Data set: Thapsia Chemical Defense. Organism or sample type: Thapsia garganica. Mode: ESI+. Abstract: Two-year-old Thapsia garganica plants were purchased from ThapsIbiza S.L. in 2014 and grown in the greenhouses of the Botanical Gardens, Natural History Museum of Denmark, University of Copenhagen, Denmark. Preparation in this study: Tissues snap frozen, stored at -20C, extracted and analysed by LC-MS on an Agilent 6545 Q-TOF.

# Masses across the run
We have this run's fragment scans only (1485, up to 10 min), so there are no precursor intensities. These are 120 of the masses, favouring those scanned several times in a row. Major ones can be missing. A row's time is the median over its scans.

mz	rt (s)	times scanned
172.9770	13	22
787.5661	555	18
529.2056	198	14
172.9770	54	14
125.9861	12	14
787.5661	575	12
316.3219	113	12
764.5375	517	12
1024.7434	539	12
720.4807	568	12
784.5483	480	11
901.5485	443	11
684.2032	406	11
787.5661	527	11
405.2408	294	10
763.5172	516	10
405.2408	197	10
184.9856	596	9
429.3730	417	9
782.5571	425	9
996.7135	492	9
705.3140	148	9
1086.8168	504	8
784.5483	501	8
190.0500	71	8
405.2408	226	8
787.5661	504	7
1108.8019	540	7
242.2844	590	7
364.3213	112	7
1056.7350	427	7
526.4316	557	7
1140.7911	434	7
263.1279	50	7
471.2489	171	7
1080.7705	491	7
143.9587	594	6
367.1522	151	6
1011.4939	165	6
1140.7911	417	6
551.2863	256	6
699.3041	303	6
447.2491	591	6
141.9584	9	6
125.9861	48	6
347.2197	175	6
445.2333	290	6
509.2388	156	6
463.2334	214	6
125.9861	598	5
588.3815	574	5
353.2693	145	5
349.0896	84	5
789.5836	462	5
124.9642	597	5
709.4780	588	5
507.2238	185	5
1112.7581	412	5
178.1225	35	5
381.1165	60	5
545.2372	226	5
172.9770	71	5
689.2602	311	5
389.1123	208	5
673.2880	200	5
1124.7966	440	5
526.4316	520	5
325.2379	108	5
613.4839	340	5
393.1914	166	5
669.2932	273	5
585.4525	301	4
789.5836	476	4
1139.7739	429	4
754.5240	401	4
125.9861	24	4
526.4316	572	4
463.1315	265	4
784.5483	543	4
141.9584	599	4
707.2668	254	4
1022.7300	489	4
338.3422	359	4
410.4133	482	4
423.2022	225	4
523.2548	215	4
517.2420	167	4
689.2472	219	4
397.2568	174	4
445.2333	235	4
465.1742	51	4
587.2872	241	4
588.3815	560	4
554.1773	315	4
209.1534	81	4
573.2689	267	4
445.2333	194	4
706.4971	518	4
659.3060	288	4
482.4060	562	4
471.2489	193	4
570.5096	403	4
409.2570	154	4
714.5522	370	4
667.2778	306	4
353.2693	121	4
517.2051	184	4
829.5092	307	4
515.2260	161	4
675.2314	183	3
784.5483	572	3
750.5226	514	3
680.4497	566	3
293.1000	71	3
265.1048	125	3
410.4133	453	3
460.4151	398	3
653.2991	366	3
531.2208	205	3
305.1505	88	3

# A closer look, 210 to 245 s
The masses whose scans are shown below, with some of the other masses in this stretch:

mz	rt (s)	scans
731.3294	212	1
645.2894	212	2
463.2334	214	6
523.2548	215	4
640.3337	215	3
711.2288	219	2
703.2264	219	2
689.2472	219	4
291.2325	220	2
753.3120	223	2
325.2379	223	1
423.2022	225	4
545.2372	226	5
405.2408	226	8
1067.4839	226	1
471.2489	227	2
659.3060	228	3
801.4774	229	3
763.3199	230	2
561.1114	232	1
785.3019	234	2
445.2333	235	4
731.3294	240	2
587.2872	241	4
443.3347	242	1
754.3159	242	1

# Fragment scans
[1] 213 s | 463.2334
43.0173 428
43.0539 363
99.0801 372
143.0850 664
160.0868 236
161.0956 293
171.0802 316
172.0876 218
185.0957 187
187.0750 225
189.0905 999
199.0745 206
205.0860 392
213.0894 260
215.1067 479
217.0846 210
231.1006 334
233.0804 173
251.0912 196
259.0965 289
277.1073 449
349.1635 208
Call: Ion formula probably C25H35O8+. This scan alone may not settle the call.

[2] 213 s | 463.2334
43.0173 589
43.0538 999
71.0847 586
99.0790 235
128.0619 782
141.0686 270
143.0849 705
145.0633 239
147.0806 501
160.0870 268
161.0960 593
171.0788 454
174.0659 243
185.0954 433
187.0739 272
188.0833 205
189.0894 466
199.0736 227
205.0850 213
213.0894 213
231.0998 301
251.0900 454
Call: Ion formula probably C25H35O8+. This scan alone may not settle the call.

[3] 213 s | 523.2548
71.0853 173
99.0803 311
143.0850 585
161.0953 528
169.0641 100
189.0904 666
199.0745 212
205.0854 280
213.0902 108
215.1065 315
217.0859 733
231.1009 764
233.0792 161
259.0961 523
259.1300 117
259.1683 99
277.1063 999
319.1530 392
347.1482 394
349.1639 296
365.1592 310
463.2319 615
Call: Neutral losses: C2H4O2 to 463.2319. C27H39O10+; most likely C27H38O10 as [M+H]+. No structure assigned.

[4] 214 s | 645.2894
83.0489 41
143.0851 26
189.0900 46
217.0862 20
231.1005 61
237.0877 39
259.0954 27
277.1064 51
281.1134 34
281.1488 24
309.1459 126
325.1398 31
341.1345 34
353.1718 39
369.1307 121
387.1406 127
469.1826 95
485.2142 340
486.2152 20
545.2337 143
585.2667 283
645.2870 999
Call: Neutral losses: C2H4O2 to 585.2667. C32H46NaO12+; most likely C32H46O12 as [M+Na]+. No structure assigned.
Structure candidates for C32H46O12 [M+Na]+, most likely first:
  thapsigargicin, CC=C(C)C(=O)OC1C(C)=C2C(C1OC(=O)CCCCC)C(C)(OC(C)=O)CC(OC(=O)CCC)C1(O)C2OC(=O)C1(C)O: 0.43
  CC=C(C)C(=O)OC1C(C)=C2C(C1OC(=O)CCCCCCC)C(C)(OC(C)=O)CC(OC(C)=O)C1(O)C2OC(=O)C1(C)O: 0.08
  CC=C(C)C(=O)OC1C(C)=C2C(C1OC(=O)CCCC)C(C)(OC(C)=O)CC(OC(=O)C(C)CC)C1(O)C2OC(=O)C1(C)O: 0.05
  something else: 0.44

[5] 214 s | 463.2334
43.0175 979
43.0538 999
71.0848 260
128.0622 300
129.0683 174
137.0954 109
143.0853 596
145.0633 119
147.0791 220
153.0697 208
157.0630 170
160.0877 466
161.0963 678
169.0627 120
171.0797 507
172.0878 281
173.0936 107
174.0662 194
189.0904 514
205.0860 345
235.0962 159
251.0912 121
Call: Ion formula probably C25H35O8+. This scan alone may not settle the call.

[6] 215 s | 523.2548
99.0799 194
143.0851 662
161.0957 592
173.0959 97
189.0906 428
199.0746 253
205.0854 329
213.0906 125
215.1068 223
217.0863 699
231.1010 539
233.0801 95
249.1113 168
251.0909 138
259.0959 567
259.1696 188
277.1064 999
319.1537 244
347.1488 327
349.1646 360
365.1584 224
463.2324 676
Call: Neutral losses: C2H4O2 to 463.2324. C27H39O10+; most likely C27H38O10 as [M+H]+. No structure assigned.

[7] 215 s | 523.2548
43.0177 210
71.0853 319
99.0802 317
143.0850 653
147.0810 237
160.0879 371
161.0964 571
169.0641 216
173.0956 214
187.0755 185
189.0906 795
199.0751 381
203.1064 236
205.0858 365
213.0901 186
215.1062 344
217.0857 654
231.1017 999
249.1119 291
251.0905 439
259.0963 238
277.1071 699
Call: Ion formula probably C27H39O10+.

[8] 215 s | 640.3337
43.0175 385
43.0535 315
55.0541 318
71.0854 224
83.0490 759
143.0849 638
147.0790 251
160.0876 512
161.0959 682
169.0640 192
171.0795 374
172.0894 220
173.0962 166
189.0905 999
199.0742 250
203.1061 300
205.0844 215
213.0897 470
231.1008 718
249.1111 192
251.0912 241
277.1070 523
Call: Comes out with scan 4, and the two masses fit one molecule, C32H46O12, as [M+Na]+ there and [M+NH4]+ here. [M+NH4]+ of C32H46O12; a weak lead is thapsigargicin, CC=C(C)C(=O)OC1C(C)=C2C(C1OC(=O)CCCCC)C(C)(OC(C)=O)CC(OC(=O)CCC)C1(O)C2OC(=O)C1(C)O or something close to it.
Structure candidates for C32H46O12 [M+NH4]+, most likely first:
  thapsigargicin, CC=C(C)C(=O)OC1C(C)=C2C(C1OC(=O)CCCCC)C(C)(OC(C)=O)CC(OC(=O)CCC)C1(O)C2OC(=O)C1(C)O: 0.38
  CC=C(C)C(=O)OC1C(C)=C2C(C1OC(=O)CCCC)C(C)(OC(C)=O)CC(OC(=O)C(C)CC)C1(O)C2OC(=O)C1(C)O: 0.07
  something else: 0.55

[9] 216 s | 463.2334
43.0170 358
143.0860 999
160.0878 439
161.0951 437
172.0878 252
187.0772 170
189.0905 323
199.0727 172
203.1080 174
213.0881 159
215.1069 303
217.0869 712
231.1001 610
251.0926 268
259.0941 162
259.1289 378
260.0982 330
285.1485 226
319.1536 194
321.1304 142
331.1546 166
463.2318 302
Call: Ion formula probably C25H35O8+. This scan alone may not settle the call.

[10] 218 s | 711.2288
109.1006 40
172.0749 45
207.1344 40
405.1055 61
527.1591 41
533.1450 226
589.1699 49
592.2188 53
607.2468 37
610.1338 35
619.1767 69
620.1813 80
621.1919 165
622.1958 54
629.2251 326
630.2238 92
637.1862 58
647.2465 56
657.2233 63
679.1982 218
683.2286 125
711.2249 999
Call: Neutral losses: CH4O to 679.1982. Small ions: 109.1006 C8H13+. Formula: undetermined. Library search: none.

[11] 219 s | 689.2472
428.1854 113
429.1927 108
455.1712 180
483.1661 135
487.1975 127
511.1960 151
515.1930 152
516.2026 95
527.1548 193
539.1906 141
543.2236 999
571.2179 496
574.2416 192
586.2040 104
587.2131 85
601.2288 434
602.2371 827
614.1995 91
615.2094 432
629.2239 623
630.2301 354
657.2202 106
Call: Neutral losses: CH4O to 657.2202, C2H4O2 to 629.2239. Tentative formulas, best first: C34H41O15+ 0.16; C38H38N2NaO9+ 0.14. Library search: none.

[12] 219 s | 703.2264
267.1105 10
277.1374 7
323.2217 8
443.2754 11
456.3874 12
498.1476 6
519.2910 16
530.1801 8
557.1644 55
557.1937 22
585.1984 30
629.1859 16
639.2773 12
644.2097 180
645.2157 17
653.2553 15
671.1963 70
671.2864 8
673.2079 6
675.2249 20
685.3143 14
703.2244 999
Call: Neutral losses: CH4O to 671.1963, C6H10O4 to 557.1644. Formula: undetermined. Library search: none.

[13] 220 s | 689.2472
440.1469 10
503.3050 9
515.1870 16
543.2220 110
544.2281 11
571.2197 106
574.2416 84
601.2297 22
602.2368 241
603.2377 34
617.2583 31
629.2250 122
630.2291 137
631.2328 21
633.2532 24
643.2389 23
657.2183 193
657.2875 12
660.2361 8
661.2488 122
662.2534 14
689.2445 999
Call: Neutral losses: CO to 661.2488, CH4O to 657.2183, C2H4O2 to 629.2250. Tentative formulas, best first: C34H41O15+ 0.36. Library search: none.

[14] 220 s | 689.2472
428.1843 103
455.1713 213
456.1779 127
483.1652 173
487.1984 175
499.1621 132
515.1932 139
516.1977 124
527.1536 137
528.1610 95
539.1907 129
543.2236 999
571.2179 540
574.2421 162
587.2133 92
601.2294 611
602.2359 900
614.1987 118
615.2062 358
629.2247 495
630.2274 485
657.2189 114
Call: Neutral losses: CH4O to 657.2189, C2H4O2 to 629.2247. Tentative formulas, best first: C34H41O15+ 0.16; C38H38N2NaO9+ 0.14. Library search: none.

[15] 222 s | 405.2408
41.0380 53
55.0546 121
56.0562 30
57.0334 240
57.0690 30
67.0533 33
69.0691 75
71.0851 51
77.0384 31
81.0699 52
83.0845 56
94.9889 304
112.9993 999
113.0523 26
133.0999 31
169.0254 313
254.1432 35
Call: Small ions: 83.0845 C6H11+, 69.0691 C5H9+, 57.0334 C3H5O+, 55.0546 C4H7+, 41.0380 C3H5+. Tentative formulas, best first: C20H38O6P+ 0.14. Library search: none.

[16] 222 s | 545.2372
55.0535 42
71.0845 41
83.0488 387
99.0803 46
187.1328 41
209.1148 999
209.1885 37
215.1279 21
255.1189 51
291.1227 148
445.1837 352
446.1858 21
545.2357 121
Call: [M+Na]+ of C27H38O10, probably Neohelmanthicin C, CC=C(C)C(=O)OC(c1cc(OC)c2c(c1)OCO2)C(C)OC(=O)C(C)(O)C(C)OC(=O)CCCCC.
Structure candidates for C27H38O10 [M+Na]+, most likely first:
  Neohelmanthicin C, CC=C(C)C(=O)OC(c1cc(OC)c2c(c1)OCO2)C(C)OC(=O)C(C)(O)C(C)OC(=O)CCCCC: 0.73
  something else: 0.27

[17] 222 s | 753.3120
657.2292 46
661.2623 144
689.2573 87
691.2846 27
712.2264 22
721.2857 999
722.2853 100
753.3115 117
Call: Neutral losses: CH4O to 721.2857. C39H46N4NaO10+; most likely C39H46N4O10 as [M+Na]+. No structure assigned. Another ion of the same compound would help confirm this.

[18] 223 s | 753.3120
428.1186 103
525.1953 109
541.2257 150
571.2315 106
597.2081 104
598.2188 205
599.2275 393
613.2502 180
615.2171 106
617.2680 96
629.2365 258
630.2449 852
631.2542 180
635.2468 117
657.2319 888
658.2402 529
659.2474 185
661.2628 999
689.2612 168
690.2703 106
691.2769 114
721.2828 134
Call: Neutral losses: CH4O to 721.2828. Ion formula probably C41H45N4O10+.

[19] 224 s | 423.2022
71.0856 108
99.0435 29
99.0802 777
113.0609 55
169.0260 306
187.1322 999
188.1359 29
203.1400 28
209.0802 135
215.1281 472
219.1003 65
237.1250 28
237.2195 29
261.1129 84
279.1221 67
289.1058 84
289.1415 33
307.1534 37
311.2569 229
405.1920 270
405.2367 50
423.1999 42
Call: Neutral losses: H2O to 405.1920. Ion formula probably C22H31O8+. This scan alone may not settle the call.

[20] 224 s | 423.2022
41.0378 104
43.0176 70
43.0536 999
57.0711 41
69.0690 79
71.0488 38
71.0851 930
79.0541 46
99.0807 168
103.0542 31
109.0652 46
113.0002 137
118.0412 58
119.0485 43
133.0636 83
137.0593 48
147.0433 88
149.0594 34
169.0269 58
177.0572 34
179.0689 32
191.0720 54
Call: Ion formula probably C22H31O8+. This scan alone may not settle the call.

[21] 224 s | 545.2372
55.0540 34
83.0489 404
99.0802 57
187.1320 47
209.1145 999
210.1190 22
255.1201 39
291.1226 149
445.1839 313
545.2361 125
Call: [M+Na]+ of C27H38O10, probably Neohelmanthicin C, CC=C(C)C(=O)OC(c1cc(OC)c2c(c1)OCO2)C(C)OC(=O)C(C)(O)C(C)OC(=O)CCCCC.
Structure candidates for C27H38O10 [M+Na]+, most likely first:
  Neohelmanthicin C, CC=C(C)C(=O)OC(c1cc(OC)c2c(c1)OCO2)C(C)OC(=O)C(C)(O)C(C)OC(=O)CCCCC: 0.73
  something else: 0.27

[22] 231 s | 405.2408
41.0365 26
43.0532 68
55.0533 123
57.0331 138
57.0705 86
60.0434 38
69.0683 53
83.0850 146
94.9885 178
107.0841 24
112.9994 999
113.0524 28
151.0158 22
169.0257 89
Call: Small ions: 83.0850 C6H11+, 57.0705 C4H9+, 57.0331 C3H5O+, 55.0533 C4H7+, 43.0532 C3H7+. Formula: undetermined. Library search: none.

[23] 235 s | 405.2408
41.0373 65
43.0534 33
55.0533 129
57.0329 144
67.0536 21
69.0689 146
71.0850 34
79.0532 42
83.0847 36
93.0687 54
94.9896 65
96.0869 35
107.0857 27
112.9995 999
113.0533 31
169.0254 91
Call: Small ions: 69.0689 C5H9+, 57.0329 C3H5O+, 55.0533 C4H7+, 41.0373 C3H5+. Tentative formulas, best first: C20H38O6P+ 0.15. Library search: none.

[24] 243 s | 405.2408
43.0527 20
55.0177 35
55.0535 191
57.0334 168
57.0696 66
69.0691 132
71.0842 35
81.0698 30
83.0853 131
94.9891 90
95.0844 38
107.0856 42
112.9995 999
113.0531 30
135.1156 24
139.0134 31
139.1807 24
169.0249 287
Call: Small ions: 83.0853 C6H11+, 69.0691 C5H9+, 57.0696 C4H9+, 57.0334 C3H5O+, 55.0535 C4H7+. Tentative formulas, best first: C20H38O6P+ 0.16. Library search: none.

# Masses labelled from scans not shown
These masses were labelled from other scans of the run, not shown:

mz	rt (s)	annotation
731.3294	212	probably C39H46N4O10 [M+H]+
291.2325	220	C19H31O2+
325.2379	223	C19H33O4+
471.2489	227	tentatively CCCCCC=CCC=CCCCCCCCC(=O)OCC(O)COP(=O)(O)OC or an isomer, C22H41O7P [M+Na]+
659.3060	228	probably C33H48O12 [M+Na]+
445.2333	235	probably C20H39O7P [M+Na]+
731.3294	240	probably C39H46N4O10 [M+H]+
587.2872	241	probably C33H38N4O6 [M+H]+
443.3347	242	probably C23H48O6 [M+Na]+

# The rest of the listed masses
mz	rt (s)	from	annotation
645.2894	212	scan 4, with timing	probably [M+Na]+ of the molecule that gives 640.3337 (tentatively thapsigargicin or an isomer)
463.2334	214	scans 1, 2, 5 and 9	tentatively C25H35O8+
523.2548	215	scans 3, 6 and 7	probably C27H38O10 [M+H]+
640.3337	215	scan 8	tentatively thapsigargicin or an isomer, C32H46O12 [M+NH4]+
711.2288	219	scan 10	not assigned
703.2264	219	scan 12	not assigned
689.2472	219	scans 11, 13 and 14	not assigned
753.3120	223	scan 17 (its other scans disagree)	probably C39H46N4O10 [M+Na]+
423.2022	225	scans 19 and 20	tentatively C22H31O8+
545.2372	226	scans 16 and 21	likely Neohelmanthicin C, C27H38O10 [M+Na]+
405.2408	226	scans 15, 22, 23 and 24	not assigned
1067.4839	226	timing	probably [2M+Na]+ of the molecule that gives 545.2372 (likely Neohelmanthicin C)
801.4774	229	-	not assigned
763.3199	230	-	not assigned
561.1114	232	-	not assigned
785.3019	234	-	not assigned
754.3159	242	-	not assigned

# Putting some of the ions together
- At 215 s, 2 masses probably come from one molecule, tentatively thapsigargicin or an isomer (C32H46O12): 640.3337 [M+NH4]+ and 645.2894 [M+Na]+.
- At 226 s, 2 masses probably come from one molecule, likely Neohelmanthicin C (C27H38O10): 545.2372 [M+Na]+ and 1067.4839 [2M+Na]+.